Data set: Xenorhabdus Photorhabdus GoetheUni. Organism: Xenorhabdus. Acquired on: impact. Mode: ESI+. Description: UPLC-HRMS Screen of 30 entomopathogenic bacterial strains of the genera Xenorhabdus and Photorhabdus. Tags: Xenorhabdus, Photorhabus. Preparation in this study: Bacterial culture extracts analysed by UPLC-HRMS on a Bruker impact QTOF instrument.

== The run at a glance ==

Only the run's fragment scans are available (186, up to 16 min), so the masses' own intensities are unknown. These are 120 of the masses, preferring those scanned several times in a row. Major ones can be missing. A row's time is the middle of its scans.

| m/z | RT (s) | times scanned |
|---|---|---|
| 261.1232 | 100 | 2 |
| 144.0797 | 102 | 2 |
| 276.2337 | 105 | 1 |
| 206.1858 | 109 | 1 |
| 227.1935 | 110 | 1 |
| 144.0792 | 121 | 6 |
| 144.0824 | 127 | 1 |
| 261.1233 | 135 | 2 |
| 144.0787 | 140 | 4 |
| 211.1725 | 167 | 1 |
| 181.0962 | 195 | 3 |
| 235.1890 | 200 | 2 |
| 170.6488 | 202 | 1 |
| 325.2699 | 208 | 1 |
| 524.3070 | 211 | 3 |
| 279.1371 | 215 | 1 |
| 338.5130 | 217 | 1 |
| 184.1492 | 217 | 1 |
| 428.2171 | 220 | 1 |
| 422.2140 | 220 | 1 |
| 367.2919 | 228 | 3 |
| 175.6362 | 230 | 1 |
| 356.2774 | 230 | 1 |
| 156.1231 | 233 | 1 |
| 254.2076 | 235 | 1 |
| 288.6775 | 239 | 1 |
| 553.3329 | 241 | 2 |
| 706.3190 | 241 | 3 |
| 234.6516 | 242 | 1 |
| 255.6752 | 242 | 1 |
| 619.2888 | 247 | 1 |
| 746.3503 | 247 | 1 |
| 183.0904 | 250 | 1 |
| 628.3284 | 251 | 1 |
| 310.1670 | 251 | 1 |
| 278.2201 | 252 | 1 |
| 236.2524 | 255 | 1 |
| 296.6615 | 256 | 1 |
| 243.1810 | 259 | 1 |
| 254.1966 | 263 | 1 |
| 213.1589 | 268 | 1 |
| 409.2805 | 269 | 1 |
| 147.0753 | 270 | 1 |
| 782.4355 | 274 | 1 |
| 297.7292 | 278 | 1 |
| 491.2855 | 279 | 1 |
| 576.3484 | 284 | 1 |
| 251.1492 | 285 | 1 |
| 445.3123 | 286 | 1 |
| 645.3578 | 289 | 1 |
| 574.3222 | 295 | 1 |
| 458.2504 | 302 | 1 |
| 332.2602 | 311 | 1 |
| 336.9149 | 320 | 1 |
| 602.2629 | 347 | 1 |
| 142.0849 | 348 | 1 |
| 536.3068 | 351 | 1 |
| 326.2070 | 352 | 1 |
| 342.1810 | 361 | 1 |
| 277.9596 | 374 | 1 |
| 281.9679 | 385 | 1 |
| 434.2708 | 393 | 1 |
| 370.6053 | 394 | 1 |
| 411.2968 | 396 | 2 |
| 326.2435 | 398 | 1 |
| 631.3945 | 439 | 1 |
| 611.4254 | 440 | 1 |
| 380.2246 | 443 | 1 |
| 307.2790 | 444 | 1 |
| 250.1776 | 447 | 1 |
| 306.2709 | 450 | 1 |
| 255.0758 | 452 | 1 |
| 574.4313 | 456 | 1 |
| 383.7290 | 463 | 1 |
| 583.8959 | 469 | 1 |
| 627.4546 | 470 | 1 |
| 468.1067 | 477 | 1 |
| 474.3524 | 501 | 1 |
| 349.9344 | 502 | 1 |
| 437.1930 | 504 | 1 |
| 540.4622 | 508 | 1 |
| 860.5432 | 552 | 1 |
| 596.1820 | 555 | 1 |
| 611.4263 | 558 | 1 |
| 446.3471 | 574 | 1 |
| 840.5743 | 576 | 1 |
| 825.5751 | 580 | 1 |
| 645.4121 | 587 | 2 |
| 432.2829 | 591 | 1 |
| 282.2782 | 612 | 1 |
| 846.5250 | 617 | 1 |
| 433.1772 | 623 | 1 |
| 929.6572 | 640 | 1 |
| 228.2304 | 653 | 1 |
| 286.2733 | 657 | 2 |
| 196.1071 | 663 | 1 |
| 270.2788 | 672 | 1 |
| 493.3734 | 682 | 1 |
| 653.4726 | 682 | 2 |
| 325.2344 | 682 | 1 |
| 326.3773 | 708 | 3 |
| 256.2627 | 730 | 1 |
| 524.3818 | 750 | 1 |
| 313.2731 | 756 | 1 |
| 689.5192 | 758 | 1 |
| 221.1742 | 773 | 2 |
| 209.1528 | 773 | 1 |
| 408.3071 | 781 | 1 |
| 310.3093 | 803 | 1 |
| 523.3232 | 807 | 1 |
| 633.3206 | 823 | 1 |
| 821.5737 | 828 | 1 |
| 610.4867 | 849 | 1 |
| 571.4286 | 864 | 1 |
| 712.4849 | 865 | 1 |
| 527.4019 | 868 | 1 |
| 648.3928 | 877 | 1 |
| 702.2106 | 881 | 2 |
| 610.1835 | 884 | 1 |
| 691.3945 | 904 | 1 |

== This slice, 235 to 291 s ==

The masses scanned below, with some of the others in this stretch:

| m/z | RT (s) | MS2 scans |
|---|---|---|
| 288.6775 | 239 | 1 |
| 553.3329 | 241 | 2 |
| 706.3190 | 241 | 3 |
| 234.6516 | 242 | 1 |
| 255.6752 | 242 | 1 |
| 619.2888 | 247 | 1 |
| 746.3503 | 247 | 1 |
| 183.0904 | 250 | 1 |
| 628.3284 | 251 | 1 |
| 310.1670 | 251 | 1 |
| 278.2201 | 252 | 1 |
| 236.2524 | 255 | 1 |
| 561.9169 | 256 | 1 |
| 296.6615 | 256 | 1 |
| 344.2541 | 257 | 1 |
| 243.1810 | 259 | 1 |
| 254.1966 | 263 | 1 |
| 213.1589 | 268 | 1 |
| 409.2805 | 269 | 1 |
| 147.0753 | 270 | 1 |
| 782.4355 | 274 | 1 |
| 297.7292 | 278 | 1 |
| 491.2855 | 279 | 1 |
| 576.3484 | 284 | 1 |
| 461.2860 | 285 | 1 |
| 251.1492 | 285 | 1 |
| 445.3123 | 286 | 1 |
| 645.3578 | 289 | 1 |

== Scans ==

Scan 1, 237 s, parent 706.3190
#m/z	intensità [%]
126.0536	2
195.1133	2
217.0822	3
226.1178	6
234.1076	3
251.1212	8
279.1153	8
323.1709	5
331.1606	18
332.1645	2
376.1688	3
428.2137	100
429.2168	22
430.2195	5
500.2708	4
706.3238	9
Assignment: C32H48N7O9S+; most likely C32H47N7O9S as [M+H]+. No structure assigned.
Structure candidates for C32H47N7O9S [M+H]+, most likely first: CSCCC(N)C(=O)NC(Cc1ccccc1)C(=O)N1CCCC1C(=O)N1CCCC1C(=O)NC(CCC(N)=O)C(=O)NC(CO)C(=O)O (in silico), p=0.21; not listed, p=0.79

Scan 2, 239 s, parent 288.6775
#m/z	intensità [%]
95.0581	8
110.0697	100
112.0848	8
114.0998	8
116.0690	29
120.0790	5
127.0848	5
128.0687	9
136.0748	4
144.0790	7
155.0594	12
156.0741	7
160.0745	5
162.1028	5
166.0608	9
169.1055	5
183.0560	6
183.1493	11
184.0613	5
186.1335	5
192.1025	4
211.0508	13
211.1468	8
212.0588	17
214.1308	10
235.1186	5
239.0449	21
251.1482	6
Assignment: Not annotated.

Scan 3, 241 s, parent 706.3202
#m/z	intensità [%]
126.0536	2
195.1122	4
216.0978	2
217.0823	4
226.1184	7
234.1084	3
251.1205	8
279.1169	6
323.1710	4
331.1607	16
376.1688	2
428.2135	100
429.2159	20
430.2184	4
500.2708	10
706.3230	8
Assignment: C32H48N7O9S+; most likely C32H47N7O9S as [M+H]+. No structure assigned.
Structure candidates for C32H47N7O9S [M+H]+, most likely first: CSCCC(N)C(=O)NC(Cc1ccccc1)C(=O)N1CCCC1C(=O)N1CCCC1C(=O)NC(CCC(N)=O)C(=O)NC(CO)C(=O)O (in silico), p=0.21; not listed, p=0.79

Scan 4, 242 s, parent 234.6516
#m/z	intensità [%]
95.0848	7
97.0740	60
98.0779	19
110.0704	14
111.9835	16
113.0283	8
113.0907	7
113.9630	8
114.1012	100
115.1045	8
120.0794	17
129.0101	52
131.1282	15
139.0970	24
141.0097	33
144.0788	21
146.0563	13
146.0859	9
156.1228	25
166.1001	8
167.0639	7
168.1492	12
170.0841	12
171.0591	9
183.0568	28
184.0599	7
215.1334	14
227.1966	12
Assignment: Unassigned.

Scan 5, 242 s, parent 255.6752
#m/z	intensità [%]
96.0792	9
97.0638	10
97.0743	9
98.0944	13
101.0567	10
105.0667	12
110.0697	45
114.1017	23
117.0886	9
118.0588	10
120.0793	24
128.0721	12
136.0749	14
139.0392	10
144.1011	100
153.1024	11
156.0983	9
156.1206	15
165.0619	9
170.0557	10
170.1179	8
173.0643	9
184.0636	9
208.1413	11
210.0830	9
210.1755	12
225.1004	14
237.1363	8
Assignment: Unassigned.

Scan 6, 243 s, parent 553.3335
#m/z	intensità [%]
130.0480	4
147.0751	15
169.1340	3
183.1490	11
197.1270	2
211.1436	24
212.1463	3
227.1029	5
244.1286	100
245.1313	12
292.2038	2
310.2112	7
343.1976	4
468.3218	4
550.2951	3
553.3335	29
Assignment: Tentatively CC(C)CC(N)C(=O)N1CCCC1C(=O)NC(C(=O)N1CCCC1C(=O)NC(CCC(N)=O)C(=O)O)C(C)C or a related isomer (C26H44N6O7, [M+H]+).
Peak formulas, by exact mass: m/z 147.0751 C5H11N2O3+; m/z 183.1490 C10H19N2O+; m/z 211.1436 C11H19N2O2+; m/z 553.3335 C26H45N6O7+ (precursor)

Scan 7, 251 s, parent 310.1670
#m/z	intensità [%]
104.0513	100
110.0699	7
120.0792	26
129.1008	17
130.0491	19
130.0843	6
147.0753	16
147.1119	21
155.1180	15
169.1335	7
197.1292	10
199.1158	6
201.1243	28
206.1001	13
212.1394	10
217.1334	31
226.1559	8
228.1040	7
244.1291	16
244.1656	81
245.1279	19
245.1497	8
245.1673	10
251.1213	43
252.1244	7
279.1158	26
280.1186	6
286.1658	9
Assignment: Fragments with one fitting formula: 169.1335 C9H17N2O+, 155.1180 C8H15N2O+.

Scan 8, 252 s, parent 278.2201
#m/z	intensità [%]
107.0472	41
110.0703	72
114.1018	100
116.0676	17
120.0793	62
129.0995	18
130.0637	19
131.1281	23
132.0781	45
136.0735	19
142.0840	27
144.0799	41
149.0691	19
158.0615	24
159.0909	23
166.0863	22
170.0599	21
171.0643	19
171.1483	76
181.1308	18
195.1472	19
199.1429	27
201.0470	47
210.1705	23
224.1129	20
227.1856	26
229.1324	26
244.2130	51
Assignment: Tentative formulas, best first: C16H28N3O+ 0.10. Fragments with one fitting formula: 131.1281 C5H15N4+.

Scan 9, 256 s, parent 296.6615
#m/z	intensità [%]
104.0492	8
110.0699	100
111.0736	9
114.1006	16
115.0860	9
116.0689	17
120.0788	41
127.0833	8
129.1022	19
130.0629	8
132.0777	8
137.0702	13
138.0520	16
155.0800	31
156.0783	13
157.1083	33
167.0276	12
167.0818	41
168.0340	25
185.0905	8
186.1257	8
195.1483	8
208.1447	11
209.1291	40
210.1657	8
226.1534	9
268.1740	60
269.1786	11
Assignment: No annotation.

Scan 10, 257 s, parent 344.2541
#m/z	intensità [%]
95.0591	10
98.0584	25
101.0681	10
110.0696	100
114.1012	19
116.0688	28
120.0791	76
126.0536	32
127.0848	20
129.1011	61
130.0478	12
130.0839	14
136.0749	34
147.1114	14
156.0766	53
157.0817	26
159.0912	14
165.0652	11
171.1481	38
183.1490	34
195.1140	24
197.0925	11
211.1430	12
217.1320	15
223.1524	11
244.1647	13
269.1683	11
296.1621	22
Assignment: Tentative formulas, best first: C17H34N3O4+ 0.19. Fragments with one fitting formula: 116.0688 C5H10NO2+.

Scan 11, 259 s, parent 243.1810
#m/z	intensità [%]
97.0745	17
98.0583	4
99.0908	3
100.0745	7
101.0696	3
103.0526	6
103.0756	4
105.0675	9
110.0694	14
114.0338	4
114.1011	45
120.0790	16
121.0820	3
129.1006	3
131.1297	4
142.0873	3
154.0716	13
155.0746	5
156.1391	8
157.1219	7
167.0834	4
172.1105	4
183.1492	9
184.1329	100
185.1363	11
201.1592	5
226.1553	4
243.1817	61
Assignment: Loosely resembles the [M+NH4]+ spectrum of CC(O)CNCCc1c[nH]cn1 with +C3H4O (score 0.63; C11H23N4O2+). Tentative formulas, best first: C11H23N4O2+ 0.89. If right, neutral C11H22N4O2, [M+H]+. Assuming C11H23N4O2+: fragments: 201.1592 C10H21N2O2+, 184.1329 C10H18NO2+, 183.1492 C10H19N2O+, 157.1219 C9H17O2+, 120.0790 C8H10N+, 114.1011 C5H12N3+, 110.0694 C5H8N3+, 105.0675 C8H9+, 103.0756 C5H11O2+, 103.0526 C8H7+, 100.0745 C5H10NO+, 98.0583 C5H8NO+, 97.0745 C5H9N2+.

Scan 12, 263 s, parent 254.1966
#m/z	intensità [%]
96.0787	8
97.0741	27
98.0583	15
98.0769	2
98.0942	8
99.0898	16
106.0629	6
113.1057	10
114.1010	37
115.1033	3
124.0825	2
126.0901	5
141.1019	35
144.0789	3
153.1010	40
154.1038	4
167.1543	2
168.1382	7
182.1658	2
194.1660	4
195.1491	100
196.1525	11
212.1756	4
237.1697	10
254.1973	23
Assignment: Tentative formulas, best first: C12H24N5O+ 0.49. Precursor loses NH3 to 237.1697. Fragments with one fitting formula: 113.1057 C6H13N2+, 99.0898 C5H11N2+.

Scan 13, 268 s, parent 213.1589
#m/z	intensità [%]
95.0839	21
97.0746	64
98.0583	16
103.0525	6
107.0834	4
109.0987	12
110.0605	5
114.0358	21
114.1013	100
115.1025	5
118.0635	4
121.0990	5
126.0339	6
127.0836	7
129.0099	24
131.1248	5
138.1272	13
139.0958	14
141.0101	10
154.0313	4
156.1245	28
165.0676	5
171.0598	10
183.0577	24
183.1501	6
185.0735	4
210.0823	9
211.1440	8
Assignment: Tentative composition C11H21N2O2+. This scan alone may not settle the call.
Peak formulas, by exact mass: m/z 95.0839 C7H11+; m/z 97.0746 C5H9N2+; m/z 98.0583 C5H8NO+; m/z 103.0525 C8H7+; m/z 109.0987 C8H13+; m/z 110.0605 C6H8NO+; m/z 118.0635 C8H8N+; m/z 121.0990 C9H13+; m/z 127.0836 C6H11N2O+; m/z 138.1272 C9H16N+

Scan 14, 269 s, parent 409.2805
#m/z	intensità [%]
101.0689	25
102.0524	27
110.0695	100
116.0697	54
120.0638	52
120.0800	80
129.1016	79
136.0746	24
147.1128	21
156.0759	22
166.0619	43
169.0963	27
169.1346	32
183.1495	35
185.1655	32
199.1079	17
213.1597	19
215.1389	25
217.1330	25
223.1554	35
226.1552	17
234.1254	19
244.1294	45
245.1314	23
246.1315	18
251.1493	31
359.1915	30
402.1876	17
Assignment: Fragments with one fitting formula: 120.0800 C8H10N+, 120.0638 C4H10NO3+, 116.0697 C5H10NO2+, 102.0524 C4H8NO2+, 101.0689 C4H9N2O+. Commonly read as 120.0800 (phenylalanine immonium), though other structures fit.

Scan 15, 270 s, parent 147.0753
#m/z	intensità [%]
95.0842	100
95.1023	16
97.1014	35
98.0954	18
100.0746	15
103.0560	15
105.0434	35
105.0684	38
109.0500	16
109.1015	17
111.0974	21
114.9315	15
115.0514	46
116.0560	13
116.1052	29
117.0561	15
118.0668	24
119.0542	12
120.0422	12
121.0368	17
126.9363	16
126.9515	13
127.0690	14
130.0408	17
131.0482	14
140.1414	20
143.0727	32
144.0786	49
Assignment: Precursor loses HF to 127.0690, HCl to 111.0974.

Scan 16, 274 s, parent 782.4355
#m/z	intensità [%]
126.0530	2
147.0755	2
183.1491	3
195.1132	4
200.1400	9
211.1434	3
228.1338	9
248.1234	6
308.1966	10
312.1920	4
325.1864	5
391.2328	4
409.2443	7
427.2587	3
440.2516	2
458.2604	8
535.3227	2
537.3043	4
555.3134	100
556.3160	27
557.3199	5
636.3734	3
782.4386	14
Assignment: Tentatively CCC(C)C(NC(=O)C(N)CC(N)=O)C(=O)N1CCCC1C(=O)N1CCCC1C(=O)NC(CC(C)C)C(=O)NC(C(=O)NC(CCC(N)=O)C(=O)O)C(C)O or a related isomer (C35H59N9O11, [M+H]+).
Structure candidates for C35H59N9O11 [M+H]+, most likely first: CCC(C)C(NC(=O)C(N)CC(N)=O)C(=O)N1CCCC1C(=O)N1CCCC1C(=O)NC(CC(C)C)C(=O)NC(C(=O)NC(CCC(N)=O)C(=O)O)C(C)O, p=0.26; not listed, p=0.74
Peak formulas, by exact mass: m/z 200.1400 C14H18N+; m/z 782.4386 C35H60N9O11+ (precursor)

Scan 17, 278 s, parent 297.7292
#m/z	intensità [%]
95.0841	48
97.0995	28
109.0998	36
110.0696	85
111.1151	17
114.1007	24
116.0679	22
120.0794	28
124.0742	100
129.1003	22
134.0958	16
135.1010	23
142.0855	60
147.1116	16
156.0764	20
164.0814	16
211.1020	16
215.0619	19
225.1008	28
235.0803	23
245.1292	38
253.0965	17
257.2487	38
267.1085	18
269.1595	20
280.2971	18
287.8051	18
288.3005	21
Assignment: Fragments with one fitting formula: 97.0995 C7H13+.

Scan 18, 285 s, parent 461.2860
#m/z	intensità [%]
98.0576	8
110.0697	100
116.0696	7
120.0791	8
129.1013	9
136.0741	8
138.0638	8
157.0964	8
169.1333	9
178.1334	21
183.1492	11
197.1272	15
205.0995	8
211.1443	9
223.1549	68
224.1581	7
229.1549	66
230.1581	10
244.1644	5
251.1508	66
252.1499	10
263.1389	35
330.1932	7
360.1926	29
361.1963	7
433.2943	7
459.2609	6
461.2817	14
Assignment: Tentative composition C23H37N6O4+.
Peak formulas, by exact mass: m/z 110.0697 C5H8N3+; m/z 116.0696 C5H10NO2+; m/z 120.0791 C8H10N+; m/z 129.1013 C6H13N2O+; m/z 136.0741 C8H10NO+; m/z 138.0638 C6H8N3O+; m/z 157.0964 C7H13N2O2+; m/z 169.1333 C9H17N2O+; m/z 183.1492 C10H19N2O+; m/z 197.1272 C10H17N2O2+; m/z 205.0995 C16H13+; m/z 244.1644 C11H22N3O3+; m/z 251.1508 C17H19N2+; m/z 252.1499 C16H18N3+; m/z 263.1389 C14H19N2O3+; m/z 330.1932 C22H24N3+; m/z 461.2817 C23H37N6O4+ (precursor)

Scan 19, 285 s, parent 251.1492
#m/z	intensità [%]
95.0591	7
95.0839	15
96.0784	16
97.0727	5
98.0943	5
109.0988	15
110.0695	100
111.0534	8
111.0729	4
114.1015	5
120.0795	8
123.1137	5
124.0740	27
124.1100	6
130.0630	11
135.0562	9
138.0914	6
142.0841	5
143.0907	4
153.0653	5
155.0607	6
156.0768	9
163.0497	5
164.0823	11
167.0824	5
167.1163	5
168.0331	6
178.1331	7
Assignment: Tentative formulas, best first: C12H19N4O2+ 0.13.

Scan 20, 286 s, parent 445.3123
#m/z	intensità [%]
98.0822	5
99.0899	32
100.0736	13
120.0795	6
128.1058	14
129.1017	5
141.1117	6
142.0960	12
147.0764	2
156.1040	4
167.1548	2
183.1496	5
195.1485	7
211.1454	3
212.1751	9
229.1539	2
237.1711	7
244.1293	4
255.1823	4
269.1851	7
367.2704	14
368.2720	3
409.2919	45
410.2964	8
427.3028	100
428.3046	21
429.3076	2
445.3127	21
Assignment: Tentative composition C20H41N6O5+. This ion alone may not settle the call.
Peak formulas, by exact mass: m/z 99.0899 C5H11N2+; m/z 120.0795 C8H10N+; m/z 128.1058 C7H14NO+; m/z 129.1017 C6H13N2O+; m/z 141.1117 C6H13N4+; m/z 142.0960 C6H12N3O+; m/z 195.1485 C11H19N2O+; m/z 237.1711 C12H21N4O+; m/z 367.2704 C19H35N4O3+; m/z 409.2919 C20H37N6O3+; m/z 427.3028 C20H39N6O4+; m/z 445.3127 C20H41N6O5+ (precursor)

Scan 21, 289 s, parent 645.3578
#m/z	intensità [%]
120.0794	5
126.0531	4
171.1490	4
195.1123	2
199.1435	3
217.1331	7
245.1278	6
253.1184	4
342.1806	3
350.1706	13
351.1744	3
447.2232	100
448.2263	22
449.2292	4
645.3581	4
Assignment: C32H49N6O8+; most likely C32H48N6O8 as [M+H]+. No structure assigned. Likely class: Polypeptides.
Structure candidates for C32H48N6O8 [M+H]+, most likely first: CC(C)C(N)C(=O)NC(C(=O)N1CCCC1C(=O)N1CCCC1C(=O)NC(Cc1ccccc1)C(=O)NC(CO)C(=O)O)C(C)C (in silico), p=0.09; CCC(N)C(=O)NC(C(=O)N1CCCC1C(=O)N1CCCC1C(=O)NC(Cc1ccccc1)C(=O)NC(CO)C(=O)O)C(C)CC (in silico), p=0.05; not listed, p=0.86
Peak formulas, by exact mass: m/z 120.0794 C8H10N+; m/z 126.0531 C6H8NO2+; m/z 217.1331 C13H17N2O+; m/z 447.2232 C22H31N4O6+; m/z 645.3581 C32H49N6O8+ (precursor)

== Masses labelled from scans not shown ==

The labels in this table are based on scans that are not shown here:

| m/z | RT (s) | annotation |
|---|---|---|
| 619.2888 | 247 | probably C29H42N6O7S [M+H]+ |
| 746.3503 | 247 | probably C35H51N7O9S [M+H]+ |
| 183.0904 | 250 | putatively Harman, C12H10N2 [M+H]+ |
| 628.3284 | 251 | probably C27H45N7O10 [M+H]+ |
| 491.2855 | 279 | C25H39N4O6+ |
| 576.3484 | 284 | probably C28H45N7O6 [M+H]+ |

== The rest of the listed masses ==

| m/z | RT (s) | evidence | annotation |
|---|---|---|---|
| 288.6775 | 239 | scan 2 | unknown |
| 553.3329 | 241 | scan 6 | tentatively CC(C)CC(N)C(=O)N1CCCC1C(=O)NC(C(=O)N1CCCC1C(=O)NC(CCC(N)=O)C(=O)O)C(C)C or an isomer, C26H44N6O7 [M+H]+ |
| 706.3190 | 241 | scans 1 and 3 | probably C32H47N7O9S [M+H]+ |
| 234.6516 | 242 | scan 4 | unknown |
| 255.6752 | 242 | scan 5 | unknown |
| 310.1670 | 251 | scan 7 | unknown |
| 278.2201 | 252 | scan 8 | unknown |
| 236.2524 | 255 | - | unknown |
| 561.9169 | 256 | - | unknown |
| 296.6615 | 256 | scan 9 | unknown |
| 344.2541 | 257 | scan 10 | unknown |
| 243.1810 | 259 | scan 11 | unknown |
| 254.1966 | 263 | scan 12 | unknown |
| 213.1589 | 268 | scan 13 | tentatively C11H21N2O2+ |
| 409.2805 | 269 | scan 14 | unknown |
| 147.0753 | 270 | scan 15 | unknown |
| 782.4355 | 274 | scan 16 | tentatively CCC(C)C(NC(=O)C(N)CC(N)=O)C(=O)N1CCCC1C(=O)N1CCCC1C(=O)NC(CC(C)C)C(=O)NC(C(=O)NC(CCC(N)=O)C(=O)O)C(C)O or an isomer, C35H59N9O11 [M+H]+ |
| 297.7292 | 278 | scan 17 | unknown |
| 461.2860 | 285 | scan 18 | tentatively C23H37N6O4+ |
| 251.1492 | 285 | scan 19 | unknown |
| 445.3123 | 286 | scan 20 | tentatively C20H41N6O5+ |
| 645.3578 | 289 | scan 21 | probably C32H48N6O8 [M+H]+ |